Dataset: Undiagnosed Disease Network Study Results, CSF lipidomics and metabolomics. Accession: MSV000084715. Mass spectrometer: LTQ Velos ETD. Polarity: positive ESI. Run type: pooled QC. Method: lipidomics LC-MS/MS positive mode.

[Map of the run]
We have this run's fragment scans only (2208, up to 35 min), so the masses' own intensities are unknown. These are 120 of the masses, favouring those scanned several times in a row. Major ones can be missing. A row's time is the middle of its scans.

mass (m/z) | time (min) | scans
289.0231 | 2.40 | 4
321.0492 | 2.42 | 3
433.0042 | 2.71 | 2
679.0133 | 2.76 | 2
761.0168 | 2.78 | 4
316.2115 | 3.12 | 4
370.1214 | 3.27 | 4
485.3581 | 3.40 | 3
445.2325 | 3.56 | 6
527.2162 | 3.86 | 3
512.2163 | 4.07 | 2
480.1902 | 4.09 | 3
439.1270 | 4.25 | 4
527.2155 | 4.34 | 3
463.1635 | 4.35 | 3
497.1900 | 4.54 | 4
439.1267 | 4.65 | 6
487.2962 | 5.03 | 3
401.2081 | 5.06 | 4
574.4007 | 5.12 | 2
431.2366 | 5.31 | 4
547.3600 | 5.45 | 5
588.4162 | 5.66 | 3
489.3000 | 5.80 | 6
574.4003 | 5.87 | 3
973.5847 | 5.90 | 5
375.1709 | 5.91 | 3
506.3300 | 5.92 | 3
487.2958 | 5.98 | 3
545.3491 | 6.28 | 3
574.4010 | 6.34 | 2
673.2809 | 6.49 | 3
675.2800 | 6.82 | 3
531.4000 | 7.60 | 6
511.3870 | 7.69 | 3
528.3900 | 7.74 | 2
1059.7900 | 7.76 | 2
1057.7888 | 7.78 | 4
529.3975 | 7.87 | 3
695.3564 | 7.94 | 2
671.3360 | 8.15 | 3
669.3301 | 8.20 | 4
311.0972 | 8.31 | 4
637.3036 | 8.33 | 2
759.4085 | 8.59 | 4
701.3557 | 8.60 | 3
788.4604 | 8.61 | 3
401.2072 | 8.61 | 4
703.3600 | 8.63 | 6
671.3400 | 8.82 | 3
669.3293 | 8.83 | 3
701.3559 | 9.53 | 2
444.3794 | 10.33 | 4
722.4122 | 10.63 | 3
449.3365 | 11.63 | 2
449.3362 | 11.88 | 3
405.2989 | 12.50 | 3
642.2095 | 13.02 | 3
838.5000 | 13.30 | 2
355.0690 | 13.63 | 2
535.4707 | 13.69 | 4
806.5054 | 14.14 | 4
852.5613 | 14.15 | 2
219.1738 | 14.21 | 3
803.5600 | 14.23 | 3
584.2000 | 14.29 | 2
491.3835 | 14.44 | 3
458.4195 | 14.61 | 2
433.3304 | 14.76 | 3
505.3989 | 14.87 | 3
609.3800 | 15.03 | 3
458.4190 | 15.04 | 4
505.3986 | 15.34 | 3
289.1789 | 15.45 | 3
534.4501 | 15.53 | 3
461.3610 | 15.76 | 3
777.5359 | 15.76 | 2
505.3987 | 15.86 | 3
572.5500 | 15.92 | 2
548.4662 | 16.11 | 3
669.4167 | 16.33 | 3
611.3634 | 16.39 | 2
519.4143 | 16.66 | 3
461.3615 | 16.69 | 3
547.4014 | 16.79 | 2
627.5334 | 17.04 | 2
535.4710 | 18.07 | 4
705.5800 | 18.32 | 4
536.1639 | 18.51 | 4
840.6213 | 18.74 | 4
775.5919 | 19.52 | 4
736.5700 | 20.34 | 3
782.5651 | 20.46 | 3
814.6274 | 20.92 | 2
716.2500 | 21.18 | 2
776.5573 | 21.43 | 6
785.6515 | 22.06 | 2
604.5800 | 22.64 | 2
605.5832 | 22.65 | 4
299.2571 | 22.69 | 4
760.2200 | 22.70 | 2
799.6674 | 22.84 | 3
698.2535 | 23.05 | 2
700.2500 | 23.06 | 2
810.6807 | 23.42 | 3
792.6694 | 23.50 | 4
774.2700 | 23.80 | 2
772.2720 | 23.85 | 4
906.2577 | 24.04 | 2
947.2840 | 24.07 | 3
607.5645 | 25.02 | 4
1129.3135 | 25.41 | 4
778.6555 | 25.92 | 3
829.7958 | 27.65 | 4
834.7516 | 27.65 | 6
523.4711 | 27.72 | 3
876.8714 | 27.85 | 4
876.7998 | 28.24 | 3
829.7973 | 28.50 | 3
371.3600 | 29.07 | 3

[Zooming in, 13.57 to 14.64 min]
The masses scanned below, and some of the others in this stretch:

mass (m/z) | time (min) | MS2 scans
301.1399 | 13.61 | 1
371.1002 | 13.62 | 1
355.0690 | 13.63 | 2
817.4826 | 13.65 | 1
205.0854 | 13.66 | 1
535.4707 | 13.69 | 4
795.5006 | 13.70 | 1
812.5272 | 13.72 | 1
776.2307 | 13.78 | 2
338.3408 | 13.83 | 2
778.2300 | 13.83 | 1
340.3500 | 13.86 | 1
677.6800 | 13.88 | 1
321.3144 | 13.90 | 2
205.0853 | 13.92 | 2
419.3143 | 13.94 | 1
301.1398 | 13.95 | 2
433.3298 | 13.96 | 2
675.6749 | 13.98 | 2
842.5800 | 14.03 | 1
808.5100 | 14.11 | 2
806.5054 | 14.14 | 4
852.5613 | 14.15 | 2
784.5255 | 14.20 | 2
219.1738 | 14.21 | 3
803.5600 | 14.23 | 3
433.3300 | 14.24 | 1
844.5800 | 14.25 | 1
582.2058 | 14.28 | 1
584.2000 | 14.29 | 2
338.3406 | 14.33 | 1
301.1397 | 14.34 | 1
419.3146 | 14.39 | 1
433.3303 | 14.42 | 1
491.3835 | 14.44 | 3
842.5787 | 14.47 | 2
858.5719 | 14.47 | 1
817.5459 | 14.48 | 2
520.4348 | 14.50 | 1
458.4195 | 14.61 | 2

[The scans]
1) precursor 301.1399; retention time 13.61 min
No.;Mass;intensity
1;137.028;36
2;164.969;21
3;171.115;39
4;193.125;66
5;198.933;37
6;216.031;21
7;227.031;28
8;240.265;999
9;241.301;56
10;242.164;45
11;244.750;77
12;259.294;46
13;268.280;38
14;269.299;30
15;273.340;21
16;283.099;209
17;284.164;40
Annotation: Composition C16H22NaO4+; not identified further. This ion alone may not settle the call.

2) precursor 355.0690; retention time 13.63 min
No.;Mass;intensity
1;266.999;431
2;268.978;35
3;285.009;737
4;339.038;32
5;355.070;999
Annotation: Likely siloxane background ion. Estimated probability 0.95.

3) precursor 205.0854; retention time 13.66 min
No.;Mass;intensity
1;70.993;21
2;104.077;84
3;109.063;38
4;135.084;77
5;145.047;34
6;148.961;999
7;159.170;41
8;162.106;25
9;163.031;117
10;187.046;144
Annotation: Composition C12H13O3+; not identified further. This scan alone may not settle the call. Much of the strong signal is not assigned to this ion.

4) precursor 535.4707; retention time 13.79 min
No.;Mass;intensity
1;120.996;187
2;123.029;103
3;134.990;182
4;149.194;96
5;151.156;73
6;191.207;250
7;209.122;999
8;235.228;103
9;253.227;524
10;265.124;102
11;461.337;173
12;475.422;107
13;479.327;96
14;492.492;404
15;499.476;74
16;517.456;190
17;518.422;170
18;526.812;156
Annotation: Composition C34H63O4+; not identified further. This scan alone may not settle the call. Much of the strong signal is not assigned to this ion.

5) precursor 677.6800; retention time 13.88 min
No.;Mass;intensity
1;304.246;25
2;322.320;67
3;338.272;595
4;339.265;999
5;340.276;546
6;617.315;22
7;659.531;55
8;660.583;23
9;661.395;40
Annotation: Best ion formula, uncertain: C44H87N2O2+. What was isolated is the M+2 isotope of that ion.

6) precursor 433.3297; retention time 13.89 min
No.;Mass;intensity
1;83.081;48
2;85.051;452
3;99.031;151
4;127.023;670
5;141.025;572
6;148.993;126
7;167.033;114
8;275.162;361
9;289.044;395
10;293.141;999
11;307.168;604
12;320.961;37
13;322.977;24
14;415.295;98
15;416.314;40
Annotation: Best ion formula, uncertain: C27H45O4+. This scan alone may not settle the call. Much of the strong signal is not assigned to this ion.

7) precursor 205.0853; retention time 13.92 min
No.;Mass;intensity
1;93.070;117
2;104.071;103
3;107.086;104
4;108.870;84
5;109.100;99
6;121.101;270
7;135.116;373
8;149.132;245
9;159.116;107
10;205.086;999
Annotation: Composition C12H13O3+; not identified further. This scan alone may not settle the call.

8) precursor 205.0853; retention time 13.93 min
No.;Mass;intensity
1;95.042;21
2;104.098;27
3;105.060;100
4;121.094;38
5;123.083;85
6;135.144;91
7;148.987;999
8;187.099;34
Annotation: Composition C12H13O3+; not identified further. This scan alone may not settle the call. Much of the strong signal is not assigned to this ion.

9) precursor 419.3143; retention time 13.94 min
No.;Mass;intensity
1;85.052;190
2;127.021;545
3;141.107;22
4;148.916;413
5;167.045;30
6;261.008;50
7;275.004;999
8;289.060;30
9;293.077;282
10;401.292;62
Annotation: Best ion formula, uncertain: C26H43O4+. This scan alone may not settle the call. Much of the strong signal is not assigned to this ion.

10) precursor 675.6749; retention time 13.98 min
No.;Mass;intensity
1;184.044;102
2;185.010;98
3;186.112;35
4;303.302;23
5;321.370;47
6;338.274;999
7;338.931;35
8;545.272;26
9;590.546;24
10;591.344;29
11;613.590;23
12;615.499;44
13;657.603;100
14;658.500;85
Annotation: Composition C44H87N2O2+; not identified further. This scan alone may not settle the call.

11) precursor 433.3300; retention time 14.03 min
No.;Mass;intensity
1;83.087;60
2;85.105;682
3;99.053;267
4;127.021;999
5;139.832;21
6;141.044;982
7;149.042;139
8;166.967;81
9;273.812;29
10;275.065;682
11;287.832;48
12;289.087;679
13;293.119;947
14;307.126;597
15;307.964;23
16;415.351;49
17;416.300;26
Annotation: Best ion formula, uncertain: C27H45O4+. This scan alone may not settle the call. Much of the strong signal is not assigned to this ion.

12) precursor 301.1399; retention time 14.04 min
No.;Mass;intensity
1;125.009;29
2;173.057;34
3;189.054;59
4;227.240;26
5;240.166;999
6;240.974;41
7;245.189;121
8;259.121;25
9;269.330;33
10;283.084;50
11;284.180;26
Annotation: Composition C16H22NaO4+; not identified further. This ion alone may not settle the call.

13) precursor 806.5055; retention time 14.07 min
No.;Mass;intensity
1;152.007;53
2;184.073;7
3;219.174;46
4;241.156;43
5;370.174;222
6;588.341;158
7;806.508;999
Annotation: [M+Na]+ of C48H69N3O6; a weak lead is CC(C)Cc1cc(Cn2c(=O)n(Cc3cc(CC(C)C)c(O)c(C(C)(C)C)c3)c(=O)n(Cc3cc(CC(C)C)c(O)c(C(C)(C)C)c3)c2=O)cc(C(C)(C)C)c1O or something close to it. Estimated probability 0.51. Class: Benzene and substituted derivatives.

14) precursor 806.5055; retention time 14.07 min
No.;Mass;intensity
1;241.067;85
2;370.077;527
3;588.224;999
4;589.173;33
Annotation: Best ion formula, uncertain: C48H69N3NaO6+. This scan alone may not settle the call.

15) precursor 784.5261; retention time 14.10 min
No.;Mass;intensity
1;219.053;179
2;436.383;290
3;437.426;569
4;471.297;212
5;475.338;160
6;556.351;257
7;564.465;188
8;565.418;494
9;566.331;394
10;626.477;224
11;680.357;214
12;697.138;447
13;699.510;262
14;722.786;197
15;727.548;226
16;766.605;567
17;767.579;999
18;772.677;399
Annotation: Appears at about the same time as scan 13, and together they fit one molecule, C48H69N3O6, as [M+Na]+ there and [M+H]+ here. So this ion is probably C48H70N3O6+.

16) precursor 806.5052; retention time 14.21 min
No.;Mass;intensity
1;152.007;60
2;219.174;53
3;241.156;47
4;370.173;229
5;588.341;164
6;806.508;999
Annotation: [M+Na]+ of C48H69N3O6; a weak lead is CC(C)Cc1cc(Cn2c(=O)n(Cc3cc(CC(C)C)c(O)c(C(C)(C)C)c3)c(=O)n(Cc3cc(CC(C)C)c(O)c(C(C)(C)C)c3)c2=O)cc(C(C)(C)C)c1O or something close to it. Estimated probability 0.51. Class: Benzene and substituted derivatives.

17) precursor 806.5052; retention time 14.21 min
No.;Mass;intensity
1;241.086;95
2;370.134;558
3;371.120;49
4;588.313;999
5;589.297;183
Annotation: Best ion formula, uncertain: C48H69N3NaO6+. This scan alone may not settle the call.

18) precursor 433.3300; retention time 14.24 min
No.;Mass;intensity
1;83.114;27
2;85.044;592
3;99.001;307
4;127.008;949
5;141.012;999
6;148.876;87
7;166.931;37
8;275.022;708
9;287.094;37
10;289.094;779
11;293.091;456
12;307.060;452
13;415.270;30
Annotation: Best ion formula, uncertain: C27H45O4+. This scan alone may not settle the call. Much of the strong signal is not assigned to this ion.

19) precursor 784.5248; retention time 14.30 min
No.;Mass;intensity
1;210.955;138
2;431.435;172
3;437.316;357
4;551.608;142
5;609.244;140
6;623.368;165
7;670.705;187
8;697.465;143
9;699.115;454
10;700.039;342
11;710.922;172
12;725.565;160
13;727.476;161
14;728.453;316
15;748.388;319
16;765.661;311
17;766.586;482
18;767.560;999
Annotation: This mass peaks at the same time as that of scan 13, and together they fit one molecule, C48H69N3O6, as [M+Na]+ there and [M+H]+ here. So this ion is probably C48H70N3O6+.

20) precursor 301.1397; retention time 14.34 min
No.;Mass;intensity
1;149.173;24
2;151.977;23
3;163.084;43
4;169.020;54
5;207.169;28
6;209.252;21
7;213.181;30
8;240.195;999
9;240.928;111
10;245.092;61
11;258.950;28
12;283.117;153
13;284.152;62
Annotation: Best ion formula, uncertain: C16H22NaO4+. This scan alone may not settle the call.

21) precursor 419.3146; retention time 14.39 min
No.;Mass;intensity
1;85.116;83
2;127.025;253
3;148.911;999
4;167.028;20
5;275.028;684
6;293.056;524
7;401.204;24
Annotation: Best ion formula, uncertain: C26H43O4+. Much of the strong signal is not assigned to this ion.

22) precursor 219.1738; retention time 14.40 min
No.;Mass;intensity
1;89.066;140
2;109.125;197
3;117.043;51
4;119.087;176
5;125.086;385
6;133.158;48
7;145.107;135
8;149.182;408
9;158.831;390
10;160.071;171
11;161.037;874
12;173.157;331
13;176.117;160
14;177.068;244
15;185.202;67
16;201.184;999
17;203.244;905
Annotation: Best ion formula, uncertain: C15H23O+. This scan alone may not settle the call. Much of the strong signal is not assigned to this ion.

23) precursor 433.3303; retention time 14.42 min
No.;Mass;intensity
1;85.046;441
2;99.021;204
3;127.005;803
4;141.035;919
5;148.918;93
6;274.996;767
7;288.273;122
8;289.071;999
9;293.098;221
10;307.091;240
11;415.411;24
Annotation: Best ion formula, uncertain: C27H45O4+. This scan alone may not settle the call. Much of the strong signal is not assigned to this ion.

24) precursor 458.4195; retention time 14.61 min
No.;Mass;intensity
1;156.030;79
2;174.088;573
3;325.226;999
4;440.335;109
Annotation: Composition C27H56NO4+; not identified further. This scan alone may not settle the call.

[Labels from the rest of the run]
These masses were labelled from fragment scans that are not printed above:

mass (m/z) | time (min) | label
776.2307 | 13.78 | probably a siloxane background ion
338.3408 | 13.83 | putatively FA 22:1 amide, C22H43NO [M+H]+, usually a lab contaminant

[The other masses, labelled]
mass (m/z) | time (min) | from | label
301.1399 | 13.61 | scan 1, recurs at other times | probably C16H22NaO4+ (perhaps background, or a peak's tail)
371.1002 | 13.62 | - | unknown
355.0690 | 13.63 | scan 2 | probably a siloxane background ion
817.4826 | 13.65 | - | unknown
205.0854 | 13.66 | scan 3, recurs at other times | probably C12H13O3+ (the spectrum may be mixed) (perhaps background, or a peak's tail)
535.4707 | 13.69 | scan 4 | probably C34H63O4+ (the spectrum may be mixed)
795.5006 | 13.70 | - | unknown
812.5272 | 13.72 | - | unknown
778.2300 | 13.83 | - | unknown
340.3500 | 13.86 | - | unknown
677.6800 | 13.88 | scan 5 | perhaps an isotope peak of C44H87N2O2+
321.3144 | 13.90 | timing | probably [M+H-NH3]+ of the molecule that gives 338.3408 (putatively FA 22:1 amide), usually a lab contaminant
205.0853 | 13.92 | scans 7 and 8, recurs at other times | probably C12H13O3+ (perhaps background, or a peak's tail)
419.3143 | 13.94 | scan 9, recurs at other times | tentatively C26H43O4+ (the spectrum may be mixed) (perhaps background, or a peak's tail)
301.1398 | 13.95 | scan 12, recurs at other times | probably C16H22NaO4+ (perhaps background, or a peak's tail)
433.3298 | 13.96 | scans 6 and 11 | tentatively C27H45O4+ (the spectrum may be mixed)
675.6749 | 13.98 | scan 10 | probably C44H87N2O2+
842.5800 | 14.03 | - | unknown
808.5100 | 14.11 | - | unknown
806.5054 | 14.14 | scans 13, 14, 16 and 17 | tentatively CC(C)Cc1cc(Cn2c(=O)n(Cc3cc(CC(C)C)c(O)c(C(C)(C)C)c3)c(=O)n(Cc3cc(CC(C)C)c(O)c(C(C)(C)C)c3)c2=O)cc(C(C)(C)C)c1O or an isomer, C48H69N3O6 [M+Na]+, usually a lab contaminant
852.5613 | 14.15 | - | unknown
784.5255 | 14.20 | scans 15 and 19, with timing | probably [M+H]+ of the molecule that gives 806.5054 (C48H69N3O6), usually a lab contaminant
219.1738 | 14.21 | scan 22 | tentatively C15H23O+ (the spectrum may be mixed)
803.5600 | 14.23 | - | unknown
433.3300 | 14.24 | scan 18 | tentatively C27H45O4+ (the spectrum may be mixed)
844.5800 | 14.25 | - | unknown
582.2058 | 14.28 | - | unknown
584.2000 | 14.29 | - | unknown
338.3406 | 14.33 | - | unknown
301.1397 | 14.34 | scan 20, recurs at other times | tentatively C16H22NaO4+ (perhaps background, or a peak's tail)
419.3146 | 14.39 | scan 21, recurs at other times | tentatively C26H43O4+ (the spectrum may be mixed) (perhaps background, or a peak's tail)
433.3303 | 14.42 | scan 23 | tentatively C27H45O4+ (the spectrum may be mixed)
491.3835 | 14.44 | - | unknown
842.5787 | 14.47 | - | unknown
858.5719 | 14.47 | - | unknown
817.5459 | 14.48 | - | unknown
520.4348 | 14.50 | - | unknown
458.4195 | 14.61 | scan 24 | probably C27H56NO4+

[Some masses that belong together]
- At 13.83 min, 2 masses probably come from one molecule, putatively FA 22:1 amide (C22H43NO), usually a lab contaminant: 338.3408 [M+H]+ and 321.3144 [M+H-NH3]+.
- At 14.14 min, 2 masses probably come from one molecule, tentatively CC(C)Cc1cc(Cn2c(=O)n(Cc3cc(CC(C)C)c(O)c(C(C)(C)C)c3)c(=O)n(Cc3cc(CC(C)C)c(O)c(C(C)(C)C)c3)c2=O)cc(C(C)(C)C)c1O or an isomer (C48H69N3O6), usually a lab contaminant: 806.5054 [M+Na]+ and 784.5255 [M+H]+.